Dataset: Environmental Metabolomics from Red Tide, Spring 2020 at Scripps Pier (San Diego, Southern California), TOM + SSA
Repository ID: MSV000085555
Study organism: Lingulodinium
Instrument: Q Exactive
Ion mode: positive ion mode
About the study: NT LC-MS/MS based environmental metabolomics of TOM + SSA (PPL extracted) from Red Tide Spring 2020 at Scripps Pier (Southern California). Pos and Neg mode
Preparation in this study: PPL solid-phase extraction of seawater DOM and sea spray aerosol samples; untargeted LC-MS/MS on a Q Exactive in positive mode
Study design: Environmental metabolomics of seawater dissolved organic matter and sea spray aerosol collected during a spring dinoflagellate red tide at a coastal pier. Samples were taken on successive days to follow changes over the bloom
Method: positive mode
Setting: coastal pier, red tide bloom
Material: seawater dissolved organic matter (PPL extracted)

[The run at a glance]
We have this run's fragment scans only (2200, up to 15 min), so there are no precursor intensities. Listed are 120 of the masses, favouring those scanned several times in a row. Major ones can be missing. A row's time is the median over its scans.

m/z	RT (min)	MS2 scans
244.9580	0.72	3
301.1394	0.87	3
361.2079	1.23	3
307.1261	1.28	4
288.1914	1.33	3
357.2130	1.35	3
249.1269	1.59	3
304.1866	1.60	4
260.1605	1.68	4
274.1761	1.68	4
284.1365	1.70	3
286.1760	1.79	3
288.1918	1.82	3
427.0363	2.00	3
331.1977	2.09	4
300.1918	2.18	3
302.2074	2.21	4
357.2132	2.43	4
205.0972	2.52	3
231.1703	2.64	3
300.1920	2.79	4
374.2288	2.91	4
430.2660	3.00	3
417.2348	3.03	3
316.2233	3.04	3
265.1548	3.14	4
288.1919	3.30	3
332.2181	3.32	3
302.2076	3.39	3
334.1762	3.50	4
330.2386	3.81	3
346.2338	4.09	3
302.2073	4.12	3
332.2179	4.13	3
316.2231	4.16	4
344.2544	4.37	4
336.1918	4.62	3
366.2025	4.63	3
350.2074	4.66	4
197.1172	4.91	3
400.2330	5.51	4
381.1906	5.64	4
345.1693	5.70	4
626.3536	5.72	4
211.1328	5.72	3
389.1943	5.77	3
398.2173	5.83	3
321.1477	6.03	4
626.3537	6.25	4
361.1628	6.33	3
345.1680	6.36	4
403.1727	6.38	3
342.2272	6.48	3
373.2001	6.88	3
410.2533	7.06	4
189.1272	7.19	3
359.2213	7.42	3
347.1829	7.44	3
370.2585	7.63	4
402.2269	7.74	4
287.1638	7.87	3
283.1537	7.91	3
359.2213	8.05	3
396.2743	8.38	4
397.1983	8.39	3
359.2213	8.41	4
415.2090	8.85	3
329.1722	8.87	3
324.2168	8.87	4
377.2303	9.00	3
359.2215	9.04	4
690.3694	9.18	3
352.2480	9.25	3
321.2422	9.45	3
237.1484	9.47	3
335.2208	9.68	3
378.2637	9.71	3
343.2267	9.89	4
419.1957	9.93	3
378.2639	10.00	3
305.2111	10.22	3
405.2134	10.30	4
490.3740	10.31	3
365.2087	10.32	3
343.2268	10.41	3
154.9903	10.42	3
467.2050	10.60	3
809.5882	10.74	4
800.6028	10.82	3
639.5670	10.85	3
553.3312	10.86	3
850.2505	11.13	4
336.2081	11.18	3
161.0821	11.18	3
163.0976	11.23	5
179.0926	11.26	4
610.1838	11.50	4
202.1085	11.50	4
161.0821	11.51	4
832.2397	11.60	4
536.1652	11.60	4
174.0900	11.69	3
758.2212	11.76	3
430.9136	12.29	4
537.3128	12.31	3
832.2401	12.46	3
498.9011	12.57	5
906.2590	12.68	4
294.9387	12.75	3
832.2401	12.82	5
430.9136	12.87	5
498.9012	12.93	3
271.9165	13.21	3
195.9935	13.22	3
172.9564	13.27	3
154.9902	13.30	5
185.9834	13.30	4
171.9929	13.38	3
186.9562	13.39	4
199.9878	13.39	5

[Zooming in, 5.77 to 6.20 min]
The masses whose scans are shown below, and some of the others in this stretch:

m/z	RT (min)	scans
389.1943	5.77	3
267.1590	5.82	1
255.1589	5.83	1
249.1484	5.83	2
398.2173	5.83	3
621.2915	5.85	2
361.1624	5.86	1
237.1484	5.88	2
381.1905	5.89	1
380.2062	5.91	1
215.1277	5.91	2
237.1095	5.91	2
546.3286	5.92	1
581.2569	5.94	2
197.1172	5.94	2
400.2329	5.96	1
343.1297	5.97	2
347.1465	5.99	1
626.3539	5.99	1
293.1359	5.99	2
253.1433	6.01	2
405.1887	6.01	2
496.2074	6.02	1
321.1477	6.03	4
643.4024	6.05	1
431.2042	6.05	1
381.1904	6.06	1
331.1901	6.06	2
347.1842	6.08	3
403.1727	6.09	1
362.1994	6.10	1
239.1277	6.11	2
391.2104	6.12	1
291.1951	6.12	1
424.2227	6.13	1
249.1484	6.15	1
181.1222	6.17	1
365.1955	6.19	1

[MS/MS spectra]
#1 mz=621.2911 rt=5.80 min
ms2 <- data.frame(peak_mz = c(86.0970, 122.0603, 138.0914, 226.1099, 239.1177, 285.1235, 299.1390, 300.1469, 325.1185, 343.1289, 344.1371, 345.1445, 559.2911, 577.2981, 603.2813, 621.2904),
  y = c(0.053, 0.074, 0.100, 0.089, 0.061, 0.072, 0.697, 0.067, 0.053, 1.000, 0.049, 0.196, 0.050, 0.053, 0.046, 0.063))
Assigned ions: 345.1445 C18H21N2O5+, 343.1289 C18H19N2O5+, 299.1390 C17H19N2O3+, 285.1235 C16H17N2O3+, 138.0914 C8H12NO+, 122.0603 C7H8NO+. C33H41N4O8+; most likely C33H40N4O8 as [M+H]+. No structure assigned. Likely class: Tetrapyrroles and derivatives.
Possible structures for C33H40N4O8 [M+H]+ (probability): C=CC1=C(C)C(=O)NC1(O)Cc1[nH]c(Cc2[nH]c3c(c2C)C(=O)CC3=C2NC(C(=O)O)C(C)C2CCC(=O)O)c(CC)c1CO: 0.16 | C=CC1=C(C)C(=O)NC1(O)Cc1[nH]c(Cc2[nH]c3c(c2C)C(=O)CC3=C2NC(CC(=O)O)C(C)C2CC(=O)O)c(CC)c1CO: 0.04 | other: 0.80

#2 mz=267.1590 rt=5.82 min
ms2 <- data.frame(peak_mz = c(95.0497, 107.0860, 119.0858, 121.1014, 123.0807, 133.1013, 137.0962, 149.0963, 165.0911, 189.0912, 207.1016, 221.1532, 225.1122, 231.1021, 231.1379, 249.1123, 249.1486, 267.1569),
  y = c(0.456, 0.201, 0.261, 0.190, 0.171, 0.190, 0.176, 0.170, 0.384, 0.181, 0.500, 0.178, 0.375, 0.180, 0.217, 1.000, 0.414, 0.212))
Ion formula C15H23O4+; adduct and structure open.

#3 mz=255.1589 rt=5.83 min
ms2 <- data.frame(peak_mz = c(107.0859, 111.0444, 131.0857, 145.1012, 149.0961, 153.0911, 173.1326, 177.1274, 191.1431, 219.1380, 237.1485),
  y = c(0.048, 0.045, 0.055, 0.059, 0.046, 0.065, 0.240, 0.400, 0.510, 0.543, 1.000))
C14H23O4+; most likely C14H22O4 as [M+H]+. No structure assigned.

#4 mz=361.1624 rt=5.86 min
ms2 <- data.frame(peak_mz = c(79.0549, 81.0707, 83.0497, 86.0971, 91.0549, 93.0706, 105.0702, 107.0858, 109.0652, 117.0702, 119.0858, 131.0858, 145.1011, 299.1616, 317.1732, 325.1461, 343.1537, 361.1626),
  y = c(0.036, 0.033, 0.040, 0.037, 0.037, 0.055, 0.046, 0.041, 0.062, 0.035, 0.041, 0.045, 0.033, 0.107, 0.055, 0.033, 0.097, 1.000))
Losses from the precursor: H2O to 343.1537, CO2 to 317.1732. Small ions: 131.0858 C10H11+, 119.0858 C9H11+, 109.0652 C7H9O+, 107.0858 C8H11+, 105.0702 C8H9+.

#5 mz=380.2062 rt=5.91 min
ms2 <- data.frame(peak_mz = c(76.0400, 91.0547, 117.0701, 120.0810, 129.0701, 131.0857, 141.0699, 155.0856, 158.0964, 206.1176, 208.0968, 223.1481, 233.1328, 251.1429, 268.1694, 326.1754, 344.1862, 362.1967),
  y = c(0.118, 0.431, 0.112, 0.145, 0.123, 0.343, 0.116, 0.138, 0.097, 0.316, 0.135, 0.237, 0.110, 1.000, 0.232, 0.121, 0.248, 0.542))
Fragment formulas: 362.1967 C20H28NO5+, 344.1862 C20H26NO4+, 251.1429 C18H19O+, 206.1176 C12H16NO2+, 131.0857 C10H11+, 91.0547 C7H7+. C20H30NO6+; most likely C20H29NO6 as [M+H]+. No structure assigned.

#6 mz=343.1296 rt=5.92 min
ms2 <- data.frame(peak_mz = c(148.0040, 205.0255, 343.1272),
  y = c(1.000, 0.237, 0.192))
C13H24N2NaO5S+; most likely C13H24N2O5S as [M+Na]+. No structure assigned. Likely class: Carboxylic acids and derivatives.
Possible structures for C13H24N2O5S [M+Na]+ (probability): CCCCCCC=CC(=O)NCC(=O)NCCS(=O)(=O)O (in silico): 0.15 | other: 0.85

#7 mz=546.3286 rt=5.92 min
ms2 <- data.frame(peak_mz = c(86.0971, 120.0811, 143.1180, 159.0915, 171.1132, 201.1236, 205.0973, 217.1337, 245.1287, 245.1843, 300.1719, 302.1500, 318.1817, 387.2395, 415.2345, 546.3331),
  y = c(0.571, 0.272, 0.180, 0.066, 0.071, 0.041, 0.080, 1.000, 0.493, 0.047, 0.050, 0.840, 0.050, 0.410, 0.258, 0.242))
C28H44N5O6+; most likely C28H43N5O6 as [M+H]+. No structure assigned. Likely class: Polypeptides.

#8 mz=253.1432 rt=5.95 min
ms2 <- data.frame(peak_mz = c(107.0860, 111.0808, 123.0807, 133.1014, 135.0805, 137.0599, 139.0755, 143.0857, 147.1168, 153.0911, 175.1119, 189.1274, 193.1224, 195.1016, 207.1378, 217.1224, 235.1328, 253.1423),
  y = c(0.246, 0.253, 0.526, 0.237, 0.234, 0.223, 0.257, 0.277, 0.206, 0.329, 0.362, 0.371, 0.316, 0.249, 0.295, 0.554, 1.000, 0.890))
C14H21O4+; most likely C14H20O4 as [M+H]+. No structure assigned.

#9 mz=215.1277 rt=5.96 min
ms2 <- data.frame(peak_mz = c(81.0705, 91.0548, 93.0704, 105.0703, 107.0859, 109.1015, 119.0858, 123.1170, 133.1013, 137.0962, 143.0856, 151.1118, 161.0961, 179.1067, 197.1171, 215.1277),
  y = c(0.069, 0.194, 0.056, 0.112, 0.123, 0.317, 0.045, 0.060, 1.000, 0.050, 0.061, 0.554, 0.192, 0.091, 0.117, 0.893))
Tentatively the lipid FA 11:2;O2 (C11H18O4, [M+H]+).

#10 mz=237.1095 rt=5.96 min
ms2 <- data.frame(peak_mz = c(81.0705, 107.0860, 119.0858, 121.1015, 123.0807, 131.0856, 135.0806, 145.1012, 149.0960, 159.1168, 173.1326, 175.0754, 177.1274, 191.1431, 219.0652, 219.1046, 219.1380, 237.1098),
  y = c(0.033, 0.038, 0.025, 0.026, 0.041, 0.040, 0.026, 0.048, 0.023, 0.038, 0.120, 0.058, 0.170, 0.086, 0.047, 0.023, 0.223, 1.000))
Appears at about the same time as scan 9, and the two masses fit one molecule, C11H18O4, as [M+H]+ there and [M+Na]+ here. So this ion is probably C11H18NaO4+.

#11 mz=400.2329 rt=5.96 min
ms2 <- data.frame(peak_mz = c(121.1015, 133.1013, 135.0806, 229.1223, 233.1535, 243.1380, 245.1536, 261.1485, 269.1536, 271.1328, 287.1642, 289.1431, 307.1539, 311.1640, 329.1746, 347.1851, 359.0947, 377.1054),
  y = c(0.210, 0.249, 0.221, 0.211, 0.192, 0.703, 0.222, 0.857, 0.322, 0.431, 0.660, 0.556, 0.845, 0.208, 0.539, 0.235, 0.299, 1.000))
Assigned product ions: 307.1539 C17H23O5+, 289.1431 C17H21O4+, 287.1642 C18H23O3+. C20H34NO7+; most likely C20H30O7 as [M+NH4]+. No structure assigned.

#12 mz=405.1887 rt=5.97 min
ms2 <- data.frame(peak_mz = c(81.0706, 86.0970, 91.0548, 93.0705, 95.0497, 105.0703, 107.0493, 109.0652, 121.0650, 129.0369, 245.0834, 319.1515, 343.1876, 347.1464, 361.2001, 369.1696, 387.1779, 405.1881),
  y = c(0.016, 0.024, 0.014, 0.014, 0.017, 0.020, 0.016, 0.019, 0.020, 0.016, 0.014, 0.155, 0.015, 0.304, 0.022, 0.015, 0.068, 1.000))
Appears at about the same time as scan 11, and together they fit one molecule, C20H30O7, as [M+NH4]+ there and [M+Na]+ here. Going by this scan only: Ranked ion formulas (unconfirmed): C20H30NaO7+ 0.53; C15H34O10P+ 0.09. If right, neutral C20H30O7, [M+Na]+. Losses from the precursor: H2O to 387.1779. Small ions: 121.0650 C8H9O+, 109.0652 C7H9O+, 107.0493 C7H7O+, 105.0703 C8H9+, 95.0497 C6H7O+.

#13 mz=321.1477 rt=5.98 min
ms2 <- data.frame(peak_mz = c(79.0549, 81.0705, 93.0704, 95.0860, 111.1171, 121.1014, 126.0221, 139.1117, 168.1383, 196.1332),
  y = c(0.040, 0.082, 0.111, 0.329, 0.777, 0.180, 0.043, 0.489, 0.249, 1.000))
Comes out with scan 6, and the two masses fit one molecule, C13H24N2O5S, as [M+Na]+ there and [M+H]+ here. The ion is then C13H25N2O5S+.
Possible structures for C13H24N2O5S [M+H]+ (probability): CCCCCCC=CC(=O)NCC(=O)NCCS(=O)(=O)O (in silico): 0.14 | other: 0.86

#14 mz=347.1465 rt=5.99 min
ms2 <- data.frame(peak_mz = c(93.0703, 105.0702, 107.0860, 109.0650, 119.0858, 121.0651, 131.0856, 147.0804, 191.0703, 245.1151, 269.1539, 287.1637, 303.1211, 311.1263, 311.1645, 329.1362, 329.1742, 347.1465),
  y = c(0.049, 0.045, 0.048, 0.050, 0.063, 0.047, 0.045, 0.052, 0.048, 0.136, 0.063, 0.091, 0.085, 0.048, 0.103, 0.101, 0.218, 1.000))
Ion formula probably C17H24NaO6+. This ion alone may not settle the call.

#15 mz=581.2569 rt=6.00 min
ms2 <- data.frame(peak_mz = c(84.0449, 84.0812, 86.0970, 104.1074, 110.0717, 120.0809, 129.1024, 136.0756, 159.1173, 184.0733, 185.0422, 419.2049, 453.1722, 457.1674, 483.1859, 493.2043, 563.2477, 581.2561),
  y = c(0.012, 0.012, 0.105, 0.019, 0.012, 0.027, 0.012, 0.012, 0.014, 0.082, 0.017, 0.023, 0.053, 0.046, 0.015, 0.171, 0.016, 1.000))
Losses from the precursor: C6H10O5 to 419.2049. Small ions: 159.1173 C12H15+, 120.0809 C8H10N+, 110.0717 C5H8N3+, 104.1074 C5H14NO+, 86.0970 C5H12N+.

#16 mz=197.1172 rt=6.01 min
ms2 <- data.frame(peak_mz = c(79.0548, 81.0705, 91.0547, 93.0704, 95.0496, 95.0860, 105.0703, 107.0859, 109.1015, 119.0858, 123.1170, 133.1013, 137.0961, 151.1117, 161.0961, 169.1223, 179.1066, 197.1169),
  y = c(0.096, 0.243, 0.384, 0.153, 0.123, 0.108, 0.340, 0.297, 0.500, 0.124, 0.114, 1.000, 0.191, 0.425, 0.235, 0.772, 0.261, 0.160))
Appears at about the same time as scan 9, and the two masses fit one molecule, C11H18O4, as [M+H]+ there and [M+H-H2O]+ here. The ion is then C11H17O3+.

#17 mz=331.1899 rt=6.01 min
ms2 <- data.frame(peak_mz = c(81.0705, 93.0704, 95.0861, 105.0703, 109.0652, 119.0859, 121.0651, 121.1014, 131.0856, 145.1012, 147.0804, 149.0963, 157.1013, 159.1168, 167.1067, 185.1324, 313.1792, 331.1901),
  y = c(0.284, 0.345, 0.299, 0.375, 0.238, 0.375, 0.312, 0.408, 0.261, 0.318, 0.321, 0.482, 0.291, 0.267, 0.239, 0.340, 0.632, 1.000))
Assigned product ions: 149.0963 C10H13O+, 121.1014 C9H13+. Ion formula C20H27O4+; adduct and structure open.

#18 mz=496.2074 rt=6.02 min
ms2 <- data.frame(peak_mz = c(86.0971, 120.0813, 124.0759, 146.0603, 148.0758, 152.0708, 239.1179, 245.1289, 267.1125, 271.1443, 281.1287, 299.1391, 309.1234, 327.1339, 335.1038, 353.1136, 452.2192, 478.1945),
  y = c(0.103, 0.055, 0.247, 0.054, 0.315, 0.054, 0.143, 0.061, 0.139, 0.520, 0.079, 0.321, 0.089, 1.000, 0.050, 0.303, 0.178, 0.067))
C26H30N3O7+; most likely C26H29N3O7 as [M+H]+. No structure assigned. Likely class: Tetrapyrroles and derivatives.

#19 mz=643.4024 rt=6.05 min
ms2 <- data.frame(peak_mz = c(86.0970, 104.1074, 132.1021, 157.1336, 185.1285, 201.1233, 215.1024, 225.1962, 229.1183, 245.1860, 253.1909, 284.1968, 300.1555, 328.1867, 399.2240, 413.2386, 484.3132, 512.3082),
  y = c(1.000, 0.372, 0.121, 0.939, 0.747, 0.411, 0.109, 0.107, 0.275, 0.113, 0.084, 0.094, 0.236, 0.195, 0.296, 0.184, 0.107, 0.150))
Fragment formulas: 185.1285 C9H17N2O2+, 157.1336 C8H17N2O+, 86.0970 C5H12N+. C30H55N6O9+; most likely C30H54N6O9 as [M+H]+. No structure assigned. Likely class: Carboxylic acids and derivatives.

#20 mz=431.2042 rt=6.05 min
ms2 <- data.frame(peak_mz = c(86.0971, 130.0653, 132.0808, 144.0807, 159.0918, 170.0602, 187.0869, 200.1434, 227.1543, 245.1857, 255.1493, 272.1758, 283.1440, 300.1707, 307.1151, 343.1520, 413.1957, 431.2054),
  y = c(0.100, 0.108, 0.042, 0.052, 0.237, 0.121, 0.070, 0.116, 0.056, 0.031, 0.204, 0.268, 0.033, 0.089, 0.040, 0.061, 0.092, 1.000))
Ranked ion formulas (unconfirmed): C20H27N6O5+ 0.20. Small ions: 159.0918 C10H11N2+, 144.0807 C10H10N+, 132.0808 C9H10N+, 130.0653 C9H8N+.

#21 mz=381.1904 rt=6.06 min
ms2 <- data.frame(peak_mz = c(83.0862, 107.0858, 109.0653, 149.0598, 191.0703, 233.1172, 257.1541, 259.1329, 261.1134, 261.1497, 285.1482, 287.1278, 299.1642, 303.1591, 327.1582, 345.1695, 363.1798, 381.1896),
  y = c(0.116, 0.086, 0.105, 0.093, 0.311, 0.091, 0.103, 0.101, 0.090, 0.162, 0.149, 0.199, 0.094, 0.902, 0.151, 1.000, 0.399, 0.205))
C20H29O7+; most likely C20H28O7 as [M+H]+. No structure assigned.

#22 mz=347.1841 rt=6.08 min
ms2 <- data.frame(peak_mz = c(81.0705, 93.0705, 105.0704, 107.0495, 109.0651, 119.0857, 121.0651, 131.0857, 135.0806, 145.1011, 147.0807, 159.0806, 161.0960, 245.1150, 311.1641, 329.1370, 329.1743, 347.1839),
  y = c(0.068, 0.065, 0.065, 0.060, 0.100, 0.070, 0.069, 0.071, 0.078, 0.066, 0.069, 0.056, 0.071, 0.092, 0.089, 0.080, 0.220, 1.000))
Losses from the precursor: H2O to 329.1743, 2 H2O to 311.1641. Small ions: 161.0960 C11H13O+, 135.0806 C9H11O+, 131.0857 C10H11+, 119.0857 C9H11+, 109.0651 C7H9O+.

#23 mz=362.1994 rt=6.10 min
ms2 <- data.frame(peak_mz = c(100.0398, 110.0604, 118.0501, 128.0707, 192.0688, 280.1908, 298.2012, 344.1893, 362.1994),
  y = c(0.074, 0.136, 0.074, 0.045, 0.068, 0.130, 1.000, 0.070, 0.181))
C17H32NO5S+ fits the precursor's mass; [M+H]+ of C17H31NO5S. Structure not assigned.

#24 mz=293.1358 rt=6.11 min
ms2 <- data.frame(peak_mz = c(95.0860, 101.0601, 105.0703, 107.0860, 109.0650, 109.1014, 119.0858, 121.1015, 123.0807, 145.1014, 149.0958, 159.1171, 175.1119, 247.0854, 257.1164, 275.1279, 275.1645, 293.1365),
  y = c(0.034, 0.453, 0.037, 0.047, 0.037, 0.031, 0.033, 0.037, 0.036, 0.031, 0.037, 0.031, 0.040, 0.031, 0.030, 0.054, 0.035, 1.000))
C14H22NaO5+; most likely C14H22O5 as [M+Na]+. No structure assigned. A better scan would help confirm this.

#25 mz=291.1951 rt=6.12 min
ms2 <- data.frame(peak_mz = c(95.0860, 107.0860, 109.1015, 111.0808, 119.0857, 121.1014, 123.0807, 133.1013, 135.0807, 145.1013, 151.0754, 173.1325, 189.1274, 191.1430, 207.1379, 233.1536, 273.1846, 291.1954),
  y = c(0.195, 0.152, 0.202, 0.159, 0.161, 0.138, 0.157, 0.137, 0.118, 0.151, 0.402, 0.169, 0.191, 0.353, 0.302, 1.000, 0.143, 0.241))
Fragments: 233.1536 C15H21O2+, 151.0754 C9H11O2+. Ion formula C18H27O3+; adduct and structure open.

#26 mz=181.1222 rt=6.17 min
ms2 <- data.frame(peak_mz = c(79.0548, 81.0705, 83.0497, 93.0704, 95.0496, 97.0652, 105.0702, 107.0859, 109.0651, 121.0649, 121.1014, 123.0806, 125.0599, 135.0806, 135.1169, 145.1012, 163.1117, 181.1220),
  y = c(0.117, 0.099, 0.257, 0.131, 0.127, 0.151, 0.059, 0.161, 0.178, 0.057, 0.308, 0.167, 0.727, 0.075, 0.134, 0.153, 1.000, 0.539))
Ion formula C11H17O2+; adduct and structure open.

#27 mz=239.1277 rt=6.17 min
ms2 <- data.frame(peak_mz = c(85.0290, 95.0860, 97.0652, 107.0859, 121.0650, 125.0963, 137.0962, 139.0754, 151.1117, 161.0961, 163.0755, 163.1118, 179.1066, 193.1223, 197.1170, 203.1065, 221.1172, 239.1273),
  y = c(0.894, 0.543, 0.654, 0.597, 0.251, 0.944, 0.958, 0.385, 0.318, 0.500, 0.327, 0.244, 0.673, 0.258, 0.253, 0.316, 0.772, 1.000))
C13H19O4+; most likely C13H18O4 as [M+H]+. No structure assigned.

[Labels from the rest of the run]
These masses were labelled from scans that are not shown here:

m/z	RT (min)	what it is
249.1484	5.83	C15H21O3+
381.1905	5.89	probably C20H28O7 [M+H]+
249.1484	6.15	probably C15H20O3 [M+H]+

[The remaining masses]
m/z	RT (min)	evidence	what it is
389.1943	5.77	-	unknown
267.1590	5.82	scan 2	C15H23O4+
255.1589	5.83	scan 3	probably C14H22O4 [M+H]+
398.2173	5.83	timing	probably [M+NH4]+ of the molecule that gives 381.1905 (C20H28O7)
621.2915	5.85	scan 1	probably C33H40N4O8 [M+H]+
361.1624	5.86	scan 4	unknown
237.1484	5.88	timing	probably [M+H-H2O]+ of the molecule that gives 255.1589 (C14H22O4)
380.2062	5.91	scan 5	probably C20H29NO6 [M+H]+
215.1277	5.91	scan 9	tentatively FA 11:2;O2, C11H18O4 [M+H]+
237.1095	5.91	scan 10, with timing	probably [M+Na]+ of the molecule that gives 215.1277 (tentatively FA 11:2;O2)
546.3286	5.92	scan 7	probably C28H43N5O6 [M+H]+
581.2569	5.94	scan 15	unknown
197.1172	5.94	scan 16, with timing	probably [M+H-H2O]+ of the molecule that gives 215.1277 (tentatively FA 11:2;O2)
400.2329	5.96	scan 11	probably C20H30O7 [M+NH4]+
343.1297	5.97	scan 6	probably C13H24N2O5S [M+Na]+
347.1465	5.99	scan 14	tentatively C17H24NaO6+
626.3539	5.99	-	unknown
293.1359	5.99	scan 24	probably C14H22O5 [M+Na]+
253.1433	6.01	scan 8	probably C14H20O4 [M+H]+
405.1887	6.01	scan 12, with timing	probably [M+Na]+ of the molecule that gives 400.2329 (C20H30O7)
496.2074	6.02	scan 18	probably C26H29N3O7 [M+H]+
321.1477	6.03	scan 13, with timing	probably [M+H]+ of the molecule that gives 343.1297 (C13H24N2O5S)
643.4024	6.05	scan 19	probably C30H54N6O9 [M+H]+
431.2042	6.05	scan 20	unknown
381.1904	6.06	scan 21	probably C20H28O7 [M+H]+
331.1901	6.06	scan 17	C20H27O4+
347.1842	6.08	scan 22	unknown
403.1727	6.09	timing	probably [M+Na]+ of the molecule that gives 381.1904 (C20H28O7)
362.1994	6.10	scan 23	probably C17H31NO5S [M+H]+
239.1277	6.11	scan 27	probably C13H18O4 [M+H]+
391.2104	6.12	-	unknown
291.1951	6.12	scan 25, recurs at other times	C18H27O3+ (perhaps background, or a peak's tail)
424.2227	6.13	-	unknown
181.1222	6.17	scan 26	C11H17O2+
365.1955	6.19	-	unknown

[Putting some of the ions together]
- At 5.83 min, 2 masses probably come from one molecule, C14H22O4: 255.1589 [M+H]+ and 237.1484 [M+H-H2O]+.
- At 5.89 min, 2 masses probably come from one molecule, C20H28O7: 381.1905 [M+H]+ and 398.2173 [M+NH4]+.
- At 5.91 min, 3 masses probably come from one molecule, tentatively FA 11:2;O2 (C11H18O4): 215.1277 [M+H]+, 237.1095 [M+Na]+ and 197.1172 [M+H-H2O]+.
- At 5.96 min, 2 masses probably come from one molecule, C20H30O7: 400.2329 [M+NH4]+ and 405.1887 [M+Na]+.
- At 5.97 min, 2 masses probably come from one molecule, C13H24N2O5S: 343.1297 [M+Na]+ and 321.1477 [M+H]+.
- At 6.06 min, 2 masses probably come from one molecule, C20H28O7: 381.1904 [M+H]+ and 403.1727 [M+Na]+.